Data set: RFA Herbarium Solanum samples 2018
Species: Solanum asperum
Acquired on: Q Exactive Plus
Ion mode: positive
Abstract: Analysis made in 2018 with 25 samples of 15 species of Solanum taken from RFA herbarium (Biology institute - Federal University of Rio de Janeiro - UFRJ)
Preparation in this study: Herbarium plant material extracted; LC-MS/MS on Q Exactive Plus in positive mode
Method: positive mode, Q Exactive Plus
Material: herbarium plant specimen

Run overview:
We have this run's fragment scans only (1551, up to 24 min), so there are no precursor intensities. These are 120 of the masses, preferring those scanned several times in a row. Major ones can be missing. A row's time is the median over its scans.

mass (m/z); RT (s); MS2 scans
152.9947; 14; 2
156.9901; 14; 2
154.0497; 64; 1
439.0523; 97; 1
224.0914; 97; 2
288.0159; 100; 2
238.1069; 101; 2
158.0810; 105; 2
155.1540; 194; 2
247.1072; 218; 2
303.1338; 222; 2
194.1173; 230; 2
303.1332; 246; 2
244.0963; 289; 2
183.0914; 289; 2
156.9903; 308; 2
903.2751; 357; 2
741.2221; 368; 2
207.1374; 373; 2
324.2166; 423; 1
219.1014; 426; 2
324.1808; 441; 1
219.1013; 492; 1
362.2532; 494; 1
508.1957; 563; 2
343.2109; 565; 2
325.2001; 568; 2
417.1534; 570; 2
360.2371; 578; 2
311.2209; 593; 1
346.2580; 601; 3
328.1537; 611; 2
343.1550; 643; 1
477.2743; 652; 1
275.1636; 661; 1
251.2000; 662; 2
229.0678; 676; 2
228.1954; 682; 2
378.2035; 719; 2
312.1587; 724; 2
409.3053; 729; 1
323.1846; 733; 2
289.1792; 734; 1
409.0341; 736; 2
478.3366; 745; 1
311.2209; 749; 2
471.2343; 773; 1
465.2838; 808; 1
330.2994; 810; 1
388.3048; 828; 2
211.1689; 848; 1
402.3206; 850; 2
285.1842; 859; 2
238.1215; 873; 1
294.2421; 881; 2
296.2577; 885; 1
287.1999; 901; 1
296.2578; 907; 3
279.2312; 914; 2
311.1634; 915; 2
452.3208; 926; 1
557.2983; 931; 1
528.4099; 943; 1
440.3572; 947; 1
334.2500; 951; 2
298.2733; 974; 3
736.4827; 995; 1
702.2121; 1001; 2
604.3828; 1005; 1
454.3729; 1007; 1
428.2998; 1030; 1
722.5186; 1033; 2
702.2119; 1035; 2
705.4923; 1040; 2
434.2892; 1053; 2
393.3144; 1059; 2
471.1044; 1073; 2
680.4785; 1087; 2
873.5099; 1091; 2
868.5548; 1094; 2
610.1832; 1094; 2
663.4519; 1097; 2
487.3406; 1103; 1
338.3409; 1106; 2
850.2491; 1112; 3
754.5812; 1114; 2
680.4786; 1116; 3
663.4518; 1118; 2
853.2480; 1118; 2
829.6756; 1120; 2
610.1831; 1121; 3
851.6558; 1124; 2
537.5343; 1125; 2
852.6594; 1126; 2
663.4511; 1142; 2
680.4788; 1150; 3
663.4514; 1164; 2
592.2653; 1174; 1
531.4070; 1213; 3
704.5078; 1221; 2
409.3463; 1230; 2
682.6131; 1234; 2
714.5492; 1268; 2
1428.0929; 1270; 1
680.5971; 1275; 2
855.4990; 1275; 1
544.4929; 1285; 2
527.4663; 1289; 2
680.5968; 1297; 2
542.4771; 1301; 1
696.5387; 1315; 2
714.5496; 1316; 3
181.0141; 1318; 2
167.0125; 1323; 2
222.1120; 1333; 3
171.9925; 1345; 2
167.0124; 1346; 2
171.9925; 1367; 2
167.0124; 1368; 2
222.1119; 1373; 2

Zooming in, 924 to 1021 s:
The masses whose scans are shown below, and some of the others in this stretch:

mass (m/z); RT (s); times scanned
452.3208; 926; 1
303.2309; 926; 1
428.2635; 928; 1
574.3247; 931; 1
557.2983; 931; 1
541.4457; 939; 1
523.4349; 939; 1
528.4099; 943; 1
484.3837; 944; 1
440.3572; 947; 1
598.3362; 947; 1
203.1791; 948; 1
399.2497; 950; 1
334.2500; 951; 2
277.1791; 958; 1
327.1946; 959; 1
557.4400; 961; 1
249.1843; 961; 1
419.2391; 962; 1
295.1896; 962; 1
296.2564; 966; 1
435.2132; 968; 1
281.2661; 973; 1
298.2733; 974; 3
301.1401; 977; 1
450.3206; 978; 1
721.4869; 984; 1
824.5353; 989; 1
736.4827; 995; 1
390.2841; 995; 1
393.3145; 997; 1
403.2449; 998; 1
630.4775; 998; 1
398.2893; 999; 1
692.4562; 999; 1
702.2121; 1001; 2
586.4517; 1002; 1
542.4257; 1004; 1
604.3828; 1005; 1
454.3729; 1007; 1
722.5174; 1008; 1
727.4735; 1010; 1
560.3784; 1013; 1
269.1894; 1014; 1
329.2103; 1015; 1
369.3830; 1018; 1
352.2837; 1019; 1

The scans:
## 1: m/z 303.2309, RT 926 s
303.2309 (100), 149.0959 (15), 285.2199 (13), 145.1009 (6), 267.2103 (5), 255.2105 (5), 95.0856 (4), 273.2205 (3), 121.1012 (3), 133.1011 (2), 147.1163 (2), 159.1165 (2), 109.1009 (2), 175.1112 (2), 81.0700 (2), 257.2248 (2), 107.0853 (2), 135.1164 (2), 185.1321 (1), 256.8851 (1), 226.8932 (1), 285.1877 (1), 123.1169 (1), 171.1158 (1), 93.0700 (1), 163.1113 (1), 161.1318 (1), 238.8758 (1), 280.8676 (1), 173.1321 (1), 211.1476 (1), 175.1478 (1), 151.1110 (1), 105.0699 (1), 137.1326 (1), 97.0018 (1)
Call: Ion formula C20H31O2+; adduct and structure open. Estimated probability 1.00.
Assigned peaks:
  81.0700 = C6H9+
  93.0700 = C7H9+
  95.0856 = C7H11+
  105.0699 = C8H9+ (C12H22O2 lost)
  107.0853 = C8H11+ (C12H20O2 lost)
  109.1009 = C8H13+ (C12H18O2 lost)
  121.1012 = C9H13+ (C11H18O2 lost)
  123.1169 = C9H15+ (C11H16O2 lost)
  133.1011 = C10H13+ (C10H18O2 lost)
  135.1164 = C10H15+ (C10H16O2 lost)
  137.1326 = C10H17+ (C10H14O2 lost)
  145.1009 = C11H13+ (C9H18O2 lost)
  147.1163 = C11H15+ (C9H16O2 lost)
  149.0959 = C10H13O+ (C10H18O lost)
  151.1110 = C10H15O+ (C10H16O lost)
  159.1165 = C12H15+ (C8H16O2 lost)
  161.1318 = C12H17+ (C8H14O2 lost)
  163.1113 = C11H15O+ (C9H16O lost)
  171.1158 = C13H15+ (C7H16O2 lost)
  173.1321 = C13H17+ (C7H14O2 lost)
  175.1112 = C12H15O+ (C8H16O lost)
  175.1478 = C13H19+ (C7H12O2 lost)
  185.1321 = C14H17+ (C6H14O2 lost)
  255.2105 = C19H27+ (CH4O2 lost)
  267.2103 = C20H27+ (2 H2O lost)
  273.2205 = C19H29O+ (CH2O lost)
  285.2199 = C20H29O+ (H2O lost)
  303.2309 = C20H31O2+ (precursor)

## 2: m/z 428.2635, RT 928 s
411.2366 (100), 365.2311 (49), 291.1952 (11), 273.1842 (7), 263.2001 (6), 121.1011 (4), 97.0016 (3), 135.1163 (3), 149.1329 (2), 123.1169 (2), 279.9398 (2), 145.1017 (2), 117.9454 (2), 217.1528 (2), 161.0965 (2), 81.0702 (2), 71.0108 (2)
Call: C22H38NO7+; most likely C22H34O7 as [M+NH4]+. No structure assigned. Estimated probability 0.83.
Assigned peaks:
  121.1011 = C9H13+
  263.2001 = C17H27O2+ (C5H11NO5 lost)
  291.1952 = C18H27O3+ (C4H11NO4 lost)
  365.2311 = C21H33O5+ (CH5NO2 lost)
  411.2366 = C22H35O7+ (NH3 lost)
Chance of each structure for C22H34O7 [M+NH4]+:
  CC(C)(CCCCc1cc(O)c(O)c(CCCCC(C)(C)C(=O)O)c1O)C(=O)O 0.08
  CC(C)(CCCCc1c(O)cc(O)c(O)c1CCCCC(C)(C)C(=O)O)C(=O)O 0.06
  CC(C)(CCCCc1cc(O)c(CCCCC(C)(C)C(=O)O)c(O)c1O)C(=O)O 0.05
  CC(C)(CCCCc1cc(O)c(O)c(O)c1CCCCC(C)(C)C(=O)O)C(=O)O 0.04
  none of these 0.77

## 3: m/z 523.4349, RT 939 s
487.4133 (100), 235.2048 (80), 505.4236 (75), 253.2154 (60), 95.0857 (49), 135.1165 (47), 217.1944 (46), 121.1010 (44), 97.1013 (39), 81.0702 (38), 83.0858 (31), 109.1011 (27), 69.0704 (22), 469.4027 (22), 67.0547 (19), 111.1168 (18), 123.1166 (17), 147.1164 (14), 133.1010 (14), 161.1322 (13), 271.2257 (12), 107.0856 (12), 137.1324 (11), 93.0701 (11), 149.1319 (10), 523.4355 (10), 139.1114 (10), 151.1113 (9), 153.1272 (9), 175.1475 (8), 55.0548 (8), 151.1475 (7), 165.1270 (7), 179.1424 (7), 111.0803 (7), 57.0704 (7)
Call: Ion formula C32H59O5+; adduct and structure open. Estimated probability 0.93.
Assigned peaks:
  55.0548 = C4H7+
  57.0704 = C4H9+
  67.0547 = C5H7+
  69.0704 = C5H9+
  81.0702 = C6H9+
  83.0858 = C6H11+
  93.0701 = C7H9+
  95.0857 = C7H11+
  97.1013 = C7H13+
  107.0856 = C8H11+
  109.1011 = C8H13+
  111.0803 = C7H11O+
  111.1168 = C8H15+
  121.1010 = C9H13+
  123.1166 = C9H15+
  133.1010 = C10H13+
  135.1165 = C10H15+
  137.1324 = C10H17+
  139.1114 = C9H15O+
  147.1164 = C11H15+
  149.1319 = C11H17+
  151.1113 = C10H15O+
  151.1475 = C11H19+
  153.1272 = C10H17O+
  161.1322 = C12H17+
  165.1270 = C11H17O+
  175.1475 = C13H19+
  179.1424 = C12H19O+
  217.1944 = C16H25+
  235.2048 = C16H27O+
  253.2154 = C16H29O2+
  271.2257 = C16H31O3+
  469.4027 = C32H53O2+ (3 H2O lost)
  487.4133 = C32H55O3+ (2 H2O lost)
  505.4236 = C32H57O4+ (H2O lost)
  523.4355 = C32H59O5+ (precursor)

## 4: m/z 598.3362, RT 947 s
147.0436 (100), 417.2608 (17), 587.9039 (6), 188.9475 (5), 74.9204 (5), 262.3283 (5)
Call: Best ion formula, uncertain: C34H48NO8+. Estimated probability 0.83.
Assigned peaks:
  147.0436 = C9H7O2+

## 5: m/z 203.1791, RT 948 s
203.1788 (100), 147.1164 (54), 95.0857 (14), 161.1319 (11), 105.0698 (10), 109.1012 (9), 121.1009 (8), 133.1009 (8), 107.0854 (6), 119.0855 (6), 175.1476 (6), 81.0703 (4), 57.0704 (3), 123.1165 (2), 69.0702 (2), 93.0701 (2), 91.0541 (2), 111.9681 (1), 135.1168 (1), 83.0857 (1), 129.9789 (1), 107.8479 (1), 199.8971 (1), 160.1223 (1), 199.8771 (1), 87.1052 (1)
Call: Ion formula C15H23+; adduct and structure open. Estimated probability 1.00.
Assigned peaks:
  57.0704 = C4H9+ (C11H14 lost)
  81.0703 = C6H9+ (C9H14 lost)
  95.0857 = C7H11+ (C8H12 lost)
  105.0698 = C8H9+ (C7H14 lost)
  107.0854 = C8H11+ (C7H12 lost)
  109.1012 = C8H13+ (C7H10 lost)
  119.0855 = C9H11+ (C6H12 lost)
  121.1009 = C9H13+ (C6H10 lost)
  123.1165 = C9H15+ (C6H8 lost)
  133.1009 = C10H13+ (C5H10 lost)
  147.1164 = C11H15+ (C4H8 lost)
  161.1319 = C12H17+ (C3H6 lost)
  175.1476 = C13H19+ (C2H4 lost)
  203.1788 = C15H23+ (precursor)

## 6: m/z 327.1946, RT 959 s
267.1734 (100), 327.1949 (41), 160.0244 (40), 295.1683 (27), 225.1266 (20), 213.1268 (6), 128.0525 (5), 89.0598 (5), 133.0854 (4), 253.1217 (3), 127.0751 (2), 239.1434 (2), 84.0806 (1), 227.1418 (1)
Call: Ion formula C21H27O3+; adduct and structure open. Estimated probability 1.00.
Assigned peaks:
  213.1268 = C15H17O+ (C6H10O2 lost)
  225.1266 = C16H17O+ (C5H10O2 lost)
  267.1734 = C19H23O+ (C2H4O2 lost)
  295.1683 = C20H23O2+ (CH4O lost)
  327.1949 = C21H27O3+ (precursor)
Chance of each structure:
  COC(=O)C1(C)CCCC2(C)C1=CC(=O)c1cc(C(C)C)ccc12 as [M+H]+ 0.44
  COC(=O)C1(C)CCCC2(C)c3ccc(C(C)C)cc3C(=O)C(O)C12 as [M+H-H2O]+ 0.16
  none of these 0.40

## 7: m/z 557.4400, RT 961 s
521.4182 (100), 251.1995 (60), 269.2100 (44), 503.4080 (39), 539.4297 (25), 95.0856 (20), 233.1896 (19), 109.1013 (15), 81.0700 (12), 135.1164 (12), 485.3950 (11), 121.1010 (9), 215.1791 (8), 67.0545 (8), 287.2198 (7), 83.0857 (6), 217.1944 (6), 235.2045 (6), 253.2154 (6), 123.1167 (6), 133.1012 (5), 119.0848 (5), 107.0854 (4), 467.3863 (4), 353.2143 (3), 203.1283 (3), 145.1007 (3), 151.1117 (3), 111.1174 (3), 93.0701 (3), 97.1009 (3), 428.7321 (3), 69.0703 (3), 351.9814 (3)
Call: C32H61O7+; most likely C32H60O7 as [M+H]+. No structure assigned. Estimated probability 0.87.
Assigned peaks:
  67.0545 = C5H7+
  81.0700 = C6H9+
  83.0857 = C6H11+
  95.0856 = C7H11+
  107.0854 = C8H11+
  109.1013 = C8H13+
  119.0848 = C9H11+
  121.1010 = C9H13+
  123.1167 = C9H15+
  133.1012 = C10H13+
  135.1164 = C10H15+
  215.1791 = C16H23+
  217.1944 = C16H25+
  233.1896 = C16H25O+
  235.2045 = C16H27O+
  251.1995 = C16H27O2+
  253.2154 = C16H29O2+
  269.2100 = C16H29O3+
  503.4080 = C32H55O4+ (3 H2O lost)
  521.4182 = C32H57O5+ (2 H2O lost)
  539.4297 = C32H59O6+ (H2O lost)

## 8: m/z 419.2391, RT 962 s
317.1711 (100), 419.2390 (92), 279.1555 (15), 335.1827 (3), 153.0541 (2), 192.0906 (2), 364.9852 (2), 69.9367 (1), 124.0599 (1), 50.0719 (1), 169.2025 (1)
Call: Ion formula C22H36NaO6+; adduct and structure open. Estimated probability 0.96.
Assigned peaks:
  279.1555 = C14H24NaO4+ (C8H12O2 lost)
  317.1711 = C17H26NaO4+ (C5H10O2 lost)
  419.2390 = C22H36NaO6+ (precursor)

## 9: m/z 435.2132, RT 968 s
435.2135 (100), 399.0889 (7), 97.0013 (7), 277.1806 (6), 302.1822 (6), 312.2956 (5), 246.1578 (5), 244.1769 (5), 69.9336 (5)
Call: Best ion formula, uncertain: C22H36KO6+. This ion alone may not settle the call.

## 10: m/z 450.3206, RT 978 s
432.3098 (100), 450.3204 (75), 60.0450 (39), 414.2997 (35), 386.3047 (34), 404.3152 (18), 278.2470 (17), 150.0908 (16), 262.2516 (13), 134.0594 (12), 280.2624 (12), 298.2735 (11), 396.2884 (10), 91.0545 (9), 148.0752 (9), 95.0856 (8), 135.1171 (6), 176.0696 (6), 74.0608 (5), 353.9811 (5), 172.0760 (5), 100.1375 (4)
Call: C26H44NO5+; most likely C26H43NO5 as [M+H]+. No structure assigned. Estimated probability 0.94.
Assigned peaks:
  60.0450 = C2H6NO+
  74.0608 = C3H8NO+
  91.0545 = C7H7+
  95.0856 = C7H11+
  134.0594 = C8H8NO+
  135.1171 = C10H15+
  148.0752 = C9H10NO+
  150.0908 = C9H12NO+
  172.0760 = C11H10NO+
  176.0696 = C10H10NO2+
  262.2516 = C18H32N+ (C8H12O5 lost)
  278.2470 = C18H32NO+ (C8H12O4 lost)
  280.2624 = C18H34NO+ (C8H10O4 lost)
  298.2735 = C18H36NO2+ (C8H8O3 lost)
  386.3047 = C25H40NO2+ (CH2O2 + H2O lost)
  396.2884 = C26H38NO2+ (3 H2O lost)
  404.3152 = C25H42NO3+ (CH2O2 lost)
  414.2997 = C26H40NO3+ (2 H2O lost)
  432.3098 = C26H42NO4+ (H2O lost)
  450.3204 = C26H44NO5+ (precursor)

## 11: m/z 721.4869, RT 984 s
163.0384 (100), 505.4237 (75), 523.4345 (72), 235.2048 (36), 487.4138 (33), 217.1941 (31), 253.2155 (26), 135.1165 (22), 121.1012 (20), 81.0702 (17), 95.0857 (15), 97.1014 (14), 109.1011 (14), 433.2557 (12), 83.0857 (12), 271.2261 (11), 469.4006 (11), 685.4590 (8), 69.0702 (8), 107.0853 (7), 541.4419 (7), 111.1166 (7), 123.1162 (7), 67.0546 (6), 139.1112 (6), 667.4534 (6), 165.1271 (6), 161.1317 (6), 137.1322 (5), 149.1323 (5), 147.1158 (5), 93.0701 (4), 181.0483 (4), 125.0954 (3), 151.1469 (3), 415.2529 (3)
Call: C41H69O10+; most likely C41H68O10 as [M+H]+. No structure assigned. Estimated probability 0.93.
Assigned peaks:
  67.0546 = C5H7+
  69.0702 = C5H9+
  81.0702 = C6H9+
  83.0857 = C6H11+
  93.0701 = C7H9+
  95.0857 = C7H11+
  97.1014 = C7H13+
  107.0853 = C8H11+
  109.1011 = C8H13+
  111.1166 = C8H15+
  121.1012 = C9H13+
  123.1162 = C9H15+
  135.1165 = C10H15+
  137.1322 = C10H17+
  139.1112 = C9H15O+
  147.1158 = C11H15+
  149.1323 = C11H17+
  161.1317 = C12H17+
  163.0384 = C9H7O3+
  165.1271 = C11H17O+
  217.1941 = C16H25+
  235.2048 = C16H27O+
  253.2155 = C16H29O2+
  271.2261 = C16H31O3+
  487.4138 = C32H55O3+
  505.4237 = C32H57O4+
  523.4345 = C32H59O5+ (C9H10O5 lost)

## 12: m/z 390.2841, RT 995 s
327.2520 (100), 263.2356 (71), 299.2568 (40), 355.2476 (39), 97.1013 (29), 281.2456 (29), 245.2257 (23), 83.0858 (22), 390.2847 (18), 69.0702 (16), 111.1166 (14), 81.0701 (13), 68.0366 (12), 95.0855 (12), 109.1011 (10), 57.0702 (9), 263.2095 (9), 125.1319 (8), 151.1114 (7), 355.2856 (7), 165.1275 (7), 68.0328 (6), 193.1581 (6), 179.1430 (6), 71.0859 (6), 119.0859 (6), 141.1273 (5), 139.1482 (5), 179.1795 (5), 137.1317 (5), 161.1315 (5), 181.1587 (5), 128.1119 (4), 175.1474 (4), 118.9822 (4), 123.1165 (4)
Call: C20H40NO6+; most likely C20H36O6 as [M+NH4]+. No structure assigned. Estimated probability 0.99.
Assigned peaks:
  57.0702 = C4H9+
  69.0702 = C5H9+
  71.0859 = C5H11+
  81.0701 = C6H9+
  83.0858 = C6H11+
  95.0855 = C7H11+
  97.1013 = C7H13+
  109.1011 = C8H13+
  111.1166 = C8H15+
  119.0859 = C9H11+
  123.1165 = C9H15+
  125.1319 = C9H17+
  137.1317 = C10H17+
  139.1482 = C10H19+
  141.1273 = C9H17O+
  151.1114 = C10H15O+
  161.1315 = C12H17+
  165.1275 = C11H17O+
  175.1474 = C13H19+
  179.1430 = C12H19O+
  179.1795 = C13H23+
  181.1587 = C12H21O+
  193.1581 = C13H21O+
  245.2257 = C18H29+
  263.2356 = C18H31O+
  299.2568 = C18H35O3+ (C2H5NO3 lost)
  327.2520 = C19H35O4+ (CH5NO2 lost)
  355.2476 = C20H35O5+ (H2O + NH3 lost)
  390.2847 = C20H40NO6+ (precursor)

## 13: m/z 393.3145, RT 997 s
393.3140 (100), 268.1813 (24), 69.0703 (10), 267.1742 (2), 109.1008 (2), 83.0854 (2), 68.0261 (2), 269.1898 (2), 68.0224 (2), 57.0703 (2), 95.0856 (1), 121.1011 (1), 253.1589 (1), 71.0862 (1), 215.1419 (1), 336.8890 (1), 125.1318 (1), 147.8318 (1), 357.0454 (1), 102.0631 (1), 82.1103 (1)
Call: Ion formula C28H41O+; adduct and structure open. Estimated probability 0.91. Likely class: Steroids and steroid derivatives.
Assigned peaks:
  57.0703 = C4H9+
  69.0703 = C5H9+
  83.0854 = C6H11+
  95.0856 = C7H11+
  109.1008 = C8H13+
  121.1011 = C9H13+
  253.1589 = C18H21O+ (C10H20 lost)
  267.1742 = C19H23O+ (C9H18 lost)
  268.1813 = C19H24O+•
  269.1898 = C19H25O+ (C9H16 lost)
  393.3140 = C28H41O+ (precursor)
Chance of each structure for C28H40O [M+H]+:
  CC(C)C(C)C=CC(C)C1CC=C2C3=C(CCC21C)C1(C)CCC(=O)C=C1CC3 (in silico) 0.10
  none of these 0.90

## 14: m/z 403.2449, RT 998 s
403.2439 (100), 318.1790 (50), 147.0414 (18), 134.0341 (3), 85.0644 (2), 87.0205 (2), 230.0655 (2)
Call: C22H36NaO5+; most likely C22H36O5 as [M+Na]+. No structure assigned. This ion alone may not settle the call. Estimated probability 0.91.
Assigned peaks:
  147.0414 = C7H8NaO2+
  318.1790 = C17H27NaO4+•
  403.2439 = C22H36NaO5+ (precursor)

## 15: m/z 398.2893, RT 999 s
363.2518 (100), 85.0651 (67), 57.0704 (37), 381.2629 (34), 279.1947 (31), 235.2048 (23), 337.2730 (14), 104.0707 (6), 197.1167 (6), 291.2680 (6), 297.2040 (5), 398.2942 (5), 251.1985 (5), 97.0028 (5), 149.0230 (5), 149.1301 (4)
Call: Appears at about the same time as scan 14, and the two masses fit one molecule, C22H36O5, as [M+Na]+ there and [M+NH4]+ here. The ion is then C22H40NO5+.
Assigned peaks:
  57.0704 = C4H9+
  85.0651 = C5H9O+
  149.0230 = C8H5O3+
  197.1167 = C11H17O3+
  235.2048 = C16H27O+ (C6H13NO4 lost)
  279.1947 = C17H27O3+ (C5H13NO2 lost)
  291.2680 = C20H35O+ (C2H5NO4 lost)
  337.2730 = C21H37O3+ (CH3NO2 lost)
  363.2518 = C22H35O4+ (H2O + NH3 lost)
  381.2629 = C22H37O5+ (NH3 lost)
  398.2942 = C22H40NO5+ (precursor)

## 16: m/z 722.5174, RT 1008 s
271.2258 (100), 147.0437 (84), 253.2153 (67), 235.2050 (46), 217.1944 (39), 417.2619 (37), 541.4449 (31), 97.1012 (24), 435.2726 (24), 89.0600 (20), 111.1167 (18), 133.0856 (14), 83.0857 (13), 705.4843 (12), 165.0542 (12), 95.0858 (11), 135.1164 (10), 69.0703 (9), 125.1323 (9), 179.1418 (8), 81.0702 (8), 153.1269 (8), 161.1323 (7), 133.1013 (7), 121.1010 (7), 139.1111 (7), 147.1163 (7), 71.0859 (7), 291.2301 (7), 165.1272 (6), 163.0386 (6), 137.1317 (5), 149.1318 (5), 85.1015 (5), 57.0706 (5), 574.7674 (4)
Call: Small ions: 165.1272 C11H17O+, 161.1323 C12H17+, 153.1269 C10H17O+, 147.1163 C11H15+, 139.1111 C9H15O+, 135.1164 C10H15+, 133.1013 C10H13+, 133.0856 C6H13O3+, 125.1323 C9H17+, 121.1010 C9H13+, 111.1167 C8H15+, 97.1012 C7H13+, 95.0858 C7H11+, 89.0600 C4H9O2+, 83.0857 C6H11+, 81.0702 C6H9+. Often a marker: 89.0600 (polyethylene glycol unit); isomers are possible. Formula: undetermined. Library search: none.

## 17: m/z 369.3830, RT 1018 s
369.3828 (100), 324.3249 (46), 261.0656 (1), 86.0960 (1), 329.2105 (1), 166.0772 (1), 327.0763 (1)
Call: C23H49N2O+; most likely C23H48N2O as [M+H]+. No structure assigned. Estimated probability 0.90.
Assigned peaks:
  324.3249 = C21H42NO+ (C2H7N lost)
  369.3828 = C23H49N2O+ (precursor)
Chance of each structure for C23H48N2O [M+H]+:
  Stearamidopropyl dimethylamine, CCCCCCCCCCCCCCCCCC(=O)NCCCN(C)C 0.46
  N-[3-(dimethylamino)propyl]-16-methylheptadecanamide, CC(C)CCCCCCCCCCCCCCC(=O)NCCCN(C)C 0.29
  N-[1-(dimethylamino)propan-2-yl]octadecanamide, CCCCCCCCCCCCCCCCCC(=O)NC(C)CN(C)C 0.04
  none of these 0.21

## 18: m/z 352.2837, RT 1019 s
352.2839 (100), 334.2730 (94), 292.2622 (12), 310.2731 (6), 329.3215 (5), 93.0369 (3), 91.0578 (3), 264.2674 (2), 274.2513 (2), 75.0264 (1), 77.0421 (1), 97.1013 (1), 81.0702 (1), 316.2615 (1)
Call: Ion formula C21H38NO3+; adduct and structure open. Estimated probability 0.99.
Assigned peaks:
  292.2622 = C19H34NO+ (C2H4O2 lost)
  310.2731 = C19H36NO2+ (C2H2O lost)
  334.2730 = C21H36NO2+ (H2O lost)
  352.2839 = C21H38NO3+ (precursor)

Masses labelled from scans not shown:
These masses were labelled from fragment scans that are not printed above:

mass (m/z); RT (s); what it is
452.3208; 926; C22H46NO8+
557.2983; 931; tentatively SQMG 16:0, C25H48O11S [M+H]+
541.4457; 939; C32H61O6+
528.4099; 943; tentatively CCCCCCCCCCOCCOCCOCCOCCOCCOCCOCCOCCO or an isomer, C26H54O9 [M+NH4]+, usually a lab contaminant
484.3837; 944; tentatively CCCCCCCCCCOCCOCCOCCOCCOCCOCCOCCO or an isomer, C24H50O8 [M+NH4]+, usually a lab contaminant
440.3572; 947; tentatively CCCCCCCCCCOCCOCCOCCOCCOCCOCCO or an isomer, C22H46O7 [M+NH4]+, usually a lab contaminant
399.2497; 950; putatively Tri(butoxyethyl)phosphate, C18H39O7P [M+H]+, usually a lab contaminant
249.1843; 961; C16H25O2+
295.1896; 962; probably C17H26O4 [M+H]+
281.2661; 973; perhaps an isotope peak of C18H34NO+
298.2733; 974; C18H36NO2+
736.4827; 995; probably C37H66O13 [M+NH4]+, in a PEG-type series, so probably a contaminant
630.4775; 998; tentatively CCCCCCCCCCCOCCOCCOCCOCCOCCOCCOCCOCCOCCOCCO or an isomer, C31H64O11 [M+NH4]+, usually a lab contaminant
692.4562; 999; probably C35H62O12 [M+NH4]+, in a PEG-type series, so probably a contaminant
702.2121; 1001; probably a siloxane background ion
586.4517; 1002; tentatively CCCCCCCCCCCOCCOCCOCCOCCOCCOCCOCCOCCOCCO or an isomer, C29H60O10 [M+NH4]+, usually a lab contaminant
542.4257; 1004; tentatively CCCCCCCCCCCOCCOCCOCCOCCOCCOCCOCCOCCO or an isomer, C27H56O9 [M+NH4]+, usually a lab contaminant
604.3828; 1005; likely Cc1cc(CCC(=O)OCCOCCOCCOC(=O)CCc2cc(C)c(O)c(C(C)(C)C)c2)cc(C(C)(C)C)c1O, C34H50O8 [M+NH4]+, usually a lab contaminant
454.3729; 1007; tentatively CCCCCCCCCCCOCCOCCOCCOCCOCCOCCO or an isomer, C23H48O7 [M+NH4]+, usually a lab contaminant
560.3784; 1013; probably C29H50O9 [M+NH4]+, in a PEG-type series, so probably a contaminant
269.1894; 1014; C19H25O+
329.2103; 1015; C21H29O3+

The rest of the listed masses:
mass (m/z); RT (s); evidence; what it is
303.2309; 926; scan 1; C20H31O2+
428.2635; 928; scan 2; probably C22H34O7 [M+NH4]+
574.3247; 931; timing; probably [M+NH4]+ of the molecule that gives 557.2983 (tentatively SQMG 16:0)
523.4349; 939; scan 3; C32H59O5+
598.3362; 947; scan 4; tentatively C34H48NO8+
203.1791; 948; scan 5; C15H23+
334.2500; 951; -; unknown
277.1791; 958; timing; probably [M+H-H2O]+ of the molecule that gives 295.1896 (C17H26O4)
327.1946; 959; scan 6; C21H27O3+
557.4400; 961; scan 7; probably C32H60O7 [M+H]+
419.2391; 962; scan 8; C22H36NaO6+
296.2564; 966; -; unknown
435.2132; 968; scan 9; tentatively C22H36KO6+
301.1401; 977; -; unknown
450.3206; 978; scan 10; probably C26H43NO5 [M+H]+
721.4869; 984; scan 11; probably C41H68O10 [M+H]+
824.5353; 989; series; likely a PEG-type polymer or detergent, in a series with steps of C2H4O
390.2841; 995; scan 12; probably C20H36O6 [M+NH4]+
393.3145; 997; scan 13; C28H41O+
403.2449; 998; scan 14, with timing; probably [M+Na]+ of the molecule that gives 398.2893 (C22H36O5)
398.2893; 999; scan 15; probably C22H36O5 [M+NH4]+
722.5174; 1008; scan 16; unknown
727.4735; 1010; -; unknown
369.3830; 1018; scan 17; probably C23H48N2O [M+H]+
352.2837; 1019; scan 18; C21H38NO3+

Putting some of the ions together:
- At 931 s, 2 masses probably come from one molecule, tentatively SQMG 16:0 (C25H48O11S): 557.2983 [M+H]+ and 574.3247 [M+NH4]+.
- At 962 s, 2 masses probably come from one molecule, C17H26O4: 295.1896 [M+H]+ and 277.1791 [M+H-H2O]+.
- At 999 s, 2 masses probably come from one molecule, C22H36O5: 398.2893 [M+NH4]+ and 403.2449 [M+Na]+.